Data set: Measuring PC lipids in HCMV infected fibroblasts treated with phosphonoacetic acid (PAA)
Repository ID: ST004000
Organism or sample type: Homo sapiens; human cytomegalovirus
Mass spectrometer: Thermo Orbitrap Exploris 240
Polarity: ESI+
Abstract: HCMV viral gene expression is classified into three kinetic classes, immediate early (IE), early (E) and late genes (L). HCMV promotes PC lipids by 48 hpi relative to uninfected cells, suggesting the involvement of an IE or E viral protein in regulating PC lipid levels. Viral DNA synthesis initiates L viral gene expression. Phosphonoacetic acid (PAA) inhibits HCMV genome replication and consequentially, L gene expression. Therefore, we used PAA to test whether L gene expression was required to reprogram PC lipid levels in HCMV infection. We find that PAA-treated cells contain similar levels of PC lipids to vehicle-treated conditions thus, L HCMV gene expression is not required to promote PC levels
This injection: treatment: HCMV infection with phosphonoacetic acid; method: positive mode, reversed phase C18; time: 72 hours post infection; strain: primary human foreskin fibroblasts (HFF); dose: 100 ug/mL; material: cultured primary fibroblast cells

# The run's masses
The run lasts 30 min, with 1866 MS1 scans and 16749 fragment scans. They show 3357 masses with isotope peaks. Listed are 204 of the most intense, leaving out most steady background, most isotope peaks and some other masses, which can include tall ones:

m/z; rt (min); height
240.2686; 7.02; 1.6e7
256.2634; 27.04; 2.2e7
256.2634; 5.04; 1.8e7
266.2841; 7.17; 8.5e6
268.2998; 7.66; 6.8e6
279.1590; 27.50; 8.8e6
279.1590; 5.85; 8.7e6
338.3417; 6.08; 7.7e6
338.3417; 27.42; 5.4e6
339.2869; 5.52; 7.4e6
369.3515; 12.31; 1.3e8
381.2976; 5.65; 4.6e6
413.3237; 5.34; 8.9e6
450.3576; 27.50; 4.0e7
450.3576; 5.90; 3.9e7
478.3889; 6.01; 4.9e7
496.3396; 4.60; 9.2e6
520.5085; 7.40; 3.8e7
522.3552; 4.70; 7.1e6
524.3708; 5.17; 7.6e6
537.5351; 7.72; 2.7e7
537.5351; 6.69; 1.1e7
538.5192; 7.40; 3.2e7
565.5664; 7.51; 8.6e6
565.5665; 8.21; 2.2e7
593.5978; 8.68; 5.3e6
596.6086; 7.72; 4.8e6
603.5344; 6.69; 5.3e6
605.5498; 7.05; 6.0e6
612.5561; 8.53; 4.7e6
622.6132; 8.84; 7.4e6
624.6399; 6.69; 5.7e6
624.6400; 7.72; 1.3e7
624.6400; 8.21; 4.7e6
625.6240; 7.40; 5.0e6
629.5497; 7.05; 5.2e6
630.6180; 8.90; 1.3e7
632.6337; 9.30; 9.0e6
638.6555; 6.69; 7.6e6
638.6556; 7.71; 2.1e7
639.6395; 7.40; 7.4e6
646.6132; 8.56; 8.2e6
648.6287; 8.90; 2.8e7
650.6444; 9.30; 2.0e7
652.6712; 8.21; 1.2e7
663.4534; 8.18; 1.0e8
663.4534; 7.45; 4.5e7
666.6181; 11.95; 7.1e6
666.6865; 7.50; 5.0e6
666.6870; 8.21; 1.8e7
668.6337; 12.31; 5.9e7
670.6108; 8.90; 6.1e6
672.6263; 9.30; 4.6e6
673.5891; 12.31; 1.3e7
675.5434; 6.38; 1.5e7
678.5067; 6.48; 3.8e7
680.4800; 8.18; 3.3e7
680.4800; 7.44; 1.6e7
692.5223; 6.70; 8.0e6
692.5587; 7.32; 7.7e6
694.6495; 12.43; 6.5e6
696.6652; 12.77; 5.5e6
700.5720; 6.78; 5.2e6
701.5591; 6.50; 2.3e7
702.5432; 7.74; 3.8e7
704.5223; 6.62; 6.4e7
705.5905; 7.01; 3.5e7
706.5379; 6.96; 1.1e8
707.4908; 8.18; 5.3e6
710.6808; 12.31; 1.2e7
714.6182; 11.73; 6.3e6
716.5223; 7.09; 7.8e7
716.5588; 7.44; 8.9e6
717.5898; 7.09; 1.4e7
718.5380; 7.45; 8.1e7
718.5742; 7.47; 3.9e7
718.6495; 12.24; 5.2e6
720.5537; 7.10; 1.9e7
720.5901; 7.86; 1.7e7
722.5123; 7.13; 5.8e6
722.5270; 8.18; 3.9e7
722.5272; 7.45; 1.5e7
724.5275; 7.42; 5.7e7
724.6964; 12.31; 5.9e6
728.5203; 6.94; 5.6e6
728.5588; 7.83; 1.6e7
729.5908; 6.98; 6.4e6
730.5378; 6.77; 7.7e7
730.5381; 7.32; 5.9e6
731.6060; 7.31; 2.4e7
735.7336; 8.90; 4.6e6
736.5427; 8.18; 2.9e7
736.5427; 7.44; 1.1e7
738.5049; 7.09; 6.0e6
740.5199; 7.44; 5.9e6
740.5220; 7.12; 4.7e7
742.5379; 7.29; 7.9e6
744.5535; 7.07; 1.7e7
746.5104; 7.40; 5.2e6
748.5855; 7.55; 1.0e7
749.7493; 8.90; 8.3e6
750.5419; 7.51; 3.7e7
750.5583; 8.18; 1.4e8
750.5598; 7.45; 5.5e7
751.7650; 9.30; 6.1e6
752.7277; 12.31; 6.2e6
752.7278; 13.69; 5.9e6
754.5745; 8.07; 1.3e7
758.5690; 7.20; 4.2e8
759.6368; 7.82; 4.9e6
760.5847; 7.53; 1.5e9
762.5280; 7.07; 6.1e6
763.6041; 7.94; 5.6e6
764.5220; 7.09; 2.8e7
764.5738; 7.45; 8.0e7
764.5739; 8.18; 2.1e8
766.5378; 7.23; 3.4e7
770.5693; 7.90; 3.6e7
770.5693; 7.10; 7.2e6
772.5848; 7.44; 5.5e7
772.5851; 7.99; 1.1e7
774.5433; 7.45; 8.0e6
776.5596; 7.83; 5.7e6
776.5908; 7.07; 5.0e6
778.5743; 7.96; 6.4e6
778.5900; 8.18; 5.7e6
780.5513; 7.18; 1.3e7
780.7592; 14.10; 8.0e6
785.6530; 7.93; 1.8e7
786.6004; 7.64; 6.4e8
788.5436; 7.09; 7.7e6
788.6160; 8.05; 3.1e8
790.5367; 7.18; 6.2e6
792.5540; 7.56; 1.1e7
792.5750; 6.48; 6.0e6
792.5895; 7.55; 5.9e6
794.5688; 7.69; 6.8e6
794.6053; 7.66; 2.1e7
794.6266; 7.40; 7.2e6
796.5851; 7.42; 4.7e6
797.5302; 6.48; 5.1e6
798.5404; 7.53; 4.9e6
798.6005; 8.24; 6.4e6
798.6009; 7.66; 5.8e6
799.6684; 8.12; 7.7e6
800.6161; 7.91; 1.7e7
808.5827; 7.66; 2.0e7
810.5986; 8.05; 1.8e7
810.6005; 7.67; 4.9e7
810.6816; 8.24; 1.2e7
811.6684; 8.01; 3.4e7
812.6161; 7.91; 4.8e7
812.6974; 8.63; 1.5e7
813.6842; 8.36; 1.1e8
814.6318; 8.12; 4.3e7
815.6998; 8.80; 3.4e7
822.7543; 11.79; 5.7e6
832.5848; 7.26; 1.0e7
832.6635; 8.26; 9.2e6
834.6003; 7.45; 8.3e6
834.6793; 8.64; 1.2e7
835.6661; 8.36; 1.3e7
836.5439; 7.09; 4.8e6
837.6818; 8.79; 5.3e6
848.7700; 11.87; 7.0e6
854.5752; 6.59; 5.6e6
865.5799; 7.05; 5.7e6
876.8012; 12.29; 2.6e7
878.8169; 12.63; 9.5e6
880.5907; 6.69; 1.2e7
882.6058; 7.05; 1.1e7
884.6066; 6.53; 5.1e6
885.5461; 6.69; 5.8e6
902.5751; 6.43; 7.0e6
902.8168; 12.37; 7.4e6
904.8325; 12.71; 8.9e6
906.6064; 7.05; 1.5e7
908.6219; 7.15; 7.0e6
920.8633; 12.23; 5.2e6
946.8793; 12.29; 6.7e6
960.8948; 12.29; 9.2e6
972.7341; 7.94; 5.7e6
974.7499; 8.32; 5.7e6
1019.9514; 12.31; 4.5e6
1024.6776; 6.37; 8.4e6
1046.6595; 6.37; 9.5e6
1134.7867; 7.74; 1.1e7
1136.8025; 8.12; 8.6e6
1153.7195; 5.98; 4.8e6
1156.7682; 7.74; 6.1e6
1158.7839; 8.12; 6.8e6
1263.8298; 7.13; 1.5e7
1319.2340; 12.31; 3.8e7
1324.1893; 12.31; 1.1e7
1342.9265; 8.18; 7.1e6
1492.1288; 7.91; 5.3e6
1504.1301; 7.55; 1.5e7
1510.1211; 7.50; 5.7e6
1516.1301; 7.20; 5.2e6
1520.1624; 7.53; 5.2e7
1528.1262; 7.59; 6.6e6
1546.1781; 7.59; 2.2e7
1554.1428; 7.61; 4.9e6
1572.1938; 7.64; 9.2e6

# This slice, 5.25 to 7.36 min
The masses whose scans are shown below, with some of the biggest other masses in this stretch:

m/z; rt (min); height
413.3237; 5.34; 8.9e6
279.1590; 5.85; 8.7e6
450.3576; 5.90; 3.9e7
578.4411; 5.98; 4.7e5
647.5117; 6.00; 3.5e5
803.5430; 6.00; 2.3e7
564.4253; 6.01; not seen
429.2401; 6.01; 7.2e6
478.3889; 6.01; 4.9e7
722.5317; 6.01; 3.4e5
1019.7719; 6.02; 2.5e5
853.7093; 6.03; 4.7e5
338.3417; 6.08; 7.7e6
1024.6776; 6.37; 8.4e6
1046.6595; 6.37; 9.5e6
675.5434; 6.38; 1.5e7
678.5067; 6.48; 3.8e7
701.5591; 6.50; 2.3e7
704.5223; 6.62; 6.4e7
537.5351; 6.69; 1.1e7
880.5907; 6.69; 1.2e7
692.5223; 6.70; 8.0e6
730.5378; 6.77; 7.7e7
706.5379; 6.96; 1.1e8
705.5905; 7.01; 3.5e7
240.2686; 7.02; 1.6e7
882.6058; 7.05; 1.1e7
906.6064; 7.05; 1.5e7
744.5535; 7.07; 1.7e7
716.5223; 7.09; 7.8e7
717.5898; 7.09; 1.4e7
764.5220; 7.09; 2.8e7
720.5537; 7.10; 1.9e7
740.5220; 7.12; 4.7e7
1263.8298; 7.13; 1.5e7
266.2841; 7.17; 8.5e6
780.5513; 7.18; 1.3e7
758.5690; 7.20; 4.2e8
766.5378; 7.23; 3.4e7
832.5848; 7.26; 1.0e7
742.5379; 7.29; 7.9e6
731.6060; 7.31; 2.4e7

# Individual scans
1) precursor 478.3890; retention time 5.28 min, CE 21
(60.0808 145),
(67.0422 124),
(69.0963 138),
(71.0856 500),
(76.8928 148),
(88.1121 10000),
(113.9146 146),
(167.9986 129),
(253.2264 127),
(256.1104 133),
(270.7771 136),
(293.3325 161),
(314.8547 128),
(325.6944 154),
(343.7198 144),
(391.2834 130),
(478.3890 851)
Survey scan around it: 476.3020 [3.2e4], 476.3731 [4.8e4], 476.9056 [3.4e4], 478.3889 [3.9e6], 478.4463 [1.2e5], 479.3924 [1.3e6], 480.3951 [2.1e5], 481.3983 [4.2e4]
Best ion formula, uncertain: C29H52NO4+.
Peaks:
m/z 71.0856 C5H11+
m/z 88.1121 C5H14N+
m/z 478.3890 precursor

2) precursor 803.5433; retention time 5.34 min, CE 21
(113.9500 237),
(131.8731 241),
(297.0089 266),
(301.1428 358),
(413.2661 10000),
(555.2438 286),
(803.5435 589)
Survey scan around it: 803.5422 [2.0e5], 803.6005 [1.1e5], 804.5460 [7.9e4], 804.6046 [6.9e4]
Best ion formula, uncertain: C48H76NaO8+.
Peaks:
m/z 413.2661 C24H38NaO4+
m/z 803.5435 precursor

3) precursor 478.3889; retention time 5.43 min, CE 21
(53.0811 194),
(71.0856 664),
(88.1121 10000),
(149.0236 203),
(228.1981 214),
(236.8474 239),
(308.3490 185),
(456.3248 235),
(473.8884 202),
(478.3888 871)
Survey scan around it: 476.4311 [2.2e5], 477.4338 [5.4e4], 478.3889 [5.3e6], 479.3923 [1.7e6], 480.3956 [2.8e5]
Best ion formula, uncertain: C29H52NO4+.
Peaks:
m/z 71.0856 C5H11+
m/z 88.1121 C5H14N+
m/z 478.3888 precursor

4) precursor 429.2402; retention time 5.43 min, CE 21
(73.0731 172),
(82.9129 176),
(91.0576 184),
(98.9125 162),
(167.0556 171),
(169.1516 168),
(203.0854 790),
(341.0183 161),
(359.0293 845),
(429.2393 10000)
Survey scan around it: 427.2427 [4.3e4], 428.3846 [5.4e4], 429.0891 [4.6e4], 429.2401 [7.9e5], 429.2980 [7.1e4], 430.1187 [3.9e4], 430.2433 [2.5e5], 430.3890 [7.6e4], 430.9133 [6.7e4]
Reads as siloxane background ion. This scan alone may not settle the call.

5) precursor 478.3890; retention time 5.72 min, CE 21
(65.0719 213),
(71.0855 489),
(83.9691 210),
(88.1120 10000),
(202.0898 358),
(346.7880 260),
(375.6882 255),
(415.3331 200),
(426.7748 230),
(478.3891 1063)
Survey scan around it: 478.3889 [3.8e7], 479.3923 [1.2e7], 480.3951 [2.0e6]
Best ion formula, uncertain: C29H52NO4+. Likely class: Steroids and steroid derivatives.
Peaks:
m/z 71.0855 C5H11+
m/z 88.1120 C5H14N+
m/z 478.3891 precursor

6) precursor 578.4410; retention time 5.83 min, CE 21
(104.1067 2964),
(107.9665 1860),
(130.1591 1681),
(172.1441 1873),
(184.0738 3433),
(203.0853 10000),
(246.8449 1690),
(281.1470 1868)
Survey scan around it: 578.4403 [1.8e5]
Unknown.

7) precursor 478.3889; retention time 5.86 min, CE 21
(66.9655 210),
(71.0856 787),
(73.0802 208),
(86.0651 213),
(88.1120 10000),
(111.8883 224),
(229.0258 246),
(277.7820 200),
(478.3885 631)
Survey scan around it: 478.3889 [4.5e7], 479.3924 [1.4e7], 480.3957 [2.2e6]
Best ion formula, uncertain: C29H52NO4+. Likely class: Steroids and steroid derivatives.
Peaks:
m/z 71.0856 C5H11+
m/z 88.1120 C5H14N+
m/z 478.3885 precursor

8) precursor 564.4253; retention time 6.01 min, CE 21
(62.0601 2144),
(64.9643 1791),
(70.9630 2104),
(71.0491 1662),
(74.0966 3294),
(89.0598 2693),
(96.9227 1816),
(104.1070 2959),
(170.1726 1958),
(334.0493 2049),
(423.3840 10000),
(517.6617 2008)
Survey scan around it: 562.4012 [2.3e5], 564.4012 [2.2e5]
Formula candidates: C33H58NO6+ 0.46.

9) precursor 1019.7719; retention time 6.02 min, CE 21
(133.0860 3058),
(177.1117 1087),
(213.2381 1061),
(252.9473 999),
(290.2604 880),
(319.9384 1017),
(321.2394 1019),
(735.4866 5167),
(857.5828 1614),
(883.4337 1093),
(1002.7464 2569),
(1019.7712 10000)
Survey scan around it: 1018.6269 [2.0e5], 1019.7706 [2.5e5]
Neutral losses: NH3 to 1002.7464.

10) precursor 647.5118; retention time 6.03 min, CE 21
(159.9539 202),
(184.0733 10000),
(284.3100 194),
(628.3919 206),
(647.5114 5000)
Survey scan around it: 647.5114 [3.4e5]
Likely formula C35H71N2O6P ([M+H]+, ion C35H72N2O6P+). Likely class: Sphingolipids.
Peaks:
m/z 184.0733 C5H15NO4P+
m/z 647.5114 precursor

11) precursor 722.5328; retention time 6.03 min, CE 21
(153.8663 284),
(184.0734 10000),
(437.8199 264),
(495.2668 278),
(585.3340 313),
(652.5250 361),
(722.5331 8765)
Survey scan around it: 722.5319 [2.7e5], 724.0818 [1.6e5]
Best ion formula, uncertain: C38H77NO9P+.
Peaks:
m/z 184.0734 C5H15NO4P+
m/z 722.5331 precursor

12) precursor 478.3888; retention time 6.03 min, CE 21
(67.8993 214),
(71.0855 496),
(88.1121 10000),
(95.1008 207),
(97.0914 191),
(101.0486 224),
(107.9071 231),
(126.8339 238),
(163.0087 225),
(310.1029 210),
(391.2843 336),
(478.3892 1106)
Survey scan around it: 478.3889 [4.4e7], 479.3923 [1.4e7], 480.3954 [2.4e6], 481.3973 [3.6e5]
Best ion formula, uncertain: C29H52NO4+.
Peaks:
m/z 71.0855 C5H11+
m/z 88.1121 C5H14N+
m/z 478.3892 precursor

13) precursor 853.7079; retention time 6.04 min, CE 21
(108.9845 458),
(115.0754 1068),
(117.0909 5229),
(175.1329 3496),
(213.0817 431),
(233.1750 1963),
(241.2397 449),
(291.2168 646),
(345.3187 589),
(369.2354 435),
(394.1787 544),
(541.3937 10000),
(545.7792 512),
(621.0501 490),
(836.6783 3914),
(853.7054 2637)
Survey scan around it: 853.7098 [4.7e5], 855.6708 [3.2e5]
Unknown.

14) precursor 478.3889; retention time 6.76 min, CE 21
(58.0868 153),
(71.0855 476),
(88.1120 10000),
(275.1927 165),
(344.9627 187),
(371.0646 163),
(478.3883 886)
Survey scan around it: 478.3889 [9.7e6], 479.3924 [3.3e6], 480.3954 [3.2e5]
Best ion formula, uncertain: C29H52NO4+. Likely class: Steroids and steroid derivatives.
Peaks:
m/z 71.0855 C5H11+
m/z 88.1120 C5H14N+
m/z 478.3883 precursor

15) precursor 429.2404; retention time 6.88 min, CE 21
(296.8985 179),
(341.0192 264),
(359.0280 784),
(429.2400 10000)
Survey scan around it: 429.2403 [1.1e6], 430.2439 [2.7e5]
Reads as siloxane background ion. This scan alone may not settle the call.

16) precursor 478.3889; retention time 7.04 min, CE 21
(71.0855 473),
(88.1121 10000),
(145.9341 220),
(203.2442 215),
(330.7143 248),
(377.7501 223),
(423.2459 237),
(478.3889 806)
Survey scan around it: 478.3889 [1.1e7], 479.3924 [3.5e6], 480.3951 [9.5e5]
Best ion formula, uncertain: C29H52NO4+. Likely class: Steroids and steroid derivatives.
Peaks:
m/z 71.0855 C5H11+
m/z 88.1121 C5H14N+
m/z 478.3889 precursor

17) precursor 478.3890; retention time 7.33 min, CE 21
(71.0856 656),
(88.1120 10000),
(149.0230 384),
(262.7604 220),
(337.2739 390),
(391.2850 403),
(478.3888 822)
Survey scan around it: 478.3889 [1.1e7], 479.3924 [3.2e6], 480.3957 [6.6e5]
Best ion formula, uncertain: C29H52NO4+.
Peaks:
m/z 71.0856 C5H11+
m/z 88.1120 C5H14N+
m/z 391.2850 C24H39O4+
m/z 478.3888 precursor

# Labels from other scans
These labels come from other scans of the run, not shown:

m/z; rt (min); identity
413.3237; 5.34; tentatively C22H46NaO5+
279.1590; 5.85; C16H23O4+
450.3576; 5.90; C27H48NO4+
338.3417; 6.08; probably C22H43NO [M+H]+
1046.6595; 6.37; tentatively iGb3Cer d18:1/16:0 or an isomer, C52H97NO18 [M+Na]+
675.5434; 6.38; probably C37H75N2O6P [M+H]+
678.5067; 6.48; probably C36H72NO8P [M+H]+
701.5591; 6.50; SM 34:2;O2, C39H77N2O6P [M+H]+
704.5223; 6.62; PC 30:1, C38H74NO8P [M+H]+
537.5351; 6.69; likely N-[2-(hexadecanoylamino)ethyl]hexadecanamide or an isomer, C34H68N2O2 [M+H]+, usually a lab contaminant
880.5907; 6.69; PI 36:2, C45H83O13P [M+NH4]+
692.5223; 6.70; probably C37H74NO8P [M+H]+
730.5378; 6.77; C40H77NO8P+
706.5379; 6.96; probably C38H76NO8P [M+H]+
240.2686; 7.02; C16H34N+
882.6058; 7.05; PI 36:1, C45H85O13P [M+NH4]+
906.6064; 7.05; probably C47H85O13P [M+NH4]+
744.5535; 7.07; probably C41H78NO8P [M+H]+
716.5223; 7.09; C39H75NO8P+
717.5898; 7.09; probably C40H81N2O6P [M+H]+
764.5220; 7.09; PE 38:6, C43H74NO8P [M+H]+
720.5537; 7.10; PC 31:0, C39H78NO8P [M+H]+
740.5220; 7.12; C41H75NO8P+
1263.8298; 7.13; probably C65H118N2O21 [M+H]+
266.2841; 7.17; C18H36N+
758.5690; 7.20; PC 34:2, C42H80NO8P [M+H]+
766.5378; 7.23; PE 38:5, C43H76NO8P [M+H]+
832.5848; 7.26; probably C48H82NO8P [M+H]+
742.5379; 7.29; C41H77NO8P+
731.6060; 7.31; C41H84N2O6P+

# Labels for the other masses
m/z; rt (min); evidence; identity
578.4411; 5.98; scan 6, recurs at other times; unassigned (perhaps background, or a peak's tail)
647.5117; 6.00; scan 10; probably C35H71N2O6P [M+H]+
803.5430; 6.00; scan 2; tentatively C48H76NaO8+
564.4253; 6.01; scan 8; unassigned
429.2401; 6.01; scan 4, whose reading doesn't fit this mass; unassigned
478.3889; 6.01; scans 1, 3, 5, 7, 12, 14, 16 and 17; tentatively C29H52NO4+
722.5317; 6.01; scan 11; tentatively C38H77NO9P+
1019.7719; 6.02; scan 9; unassigned
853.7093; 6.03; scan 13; unassigned
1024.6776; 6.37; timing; probably [M+H]+ of the molecule that gives 1046.6595 (tentatively iGb3Cer d18:1/16:0 or an isomer)
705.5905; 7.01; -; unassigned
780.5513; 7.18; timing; probably [M+Na]+ of the molecule that gives 758.5690 (PC 34:2)

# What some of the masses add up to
- At 6.37 min, 2 masses probably come from one molecule, tentatively iGb3Cer d18:1/16:0 or an isomer (C52H97NO18): 1046.6595 [M+Na]+ and 1024.6776 [M+H]+.
- At 7.20 min, 2 masses probably come from one molecule, PC 34:2 (C42H80NO8P): 758.5690 [M+H]+ and 780.5513 [M+Na]+.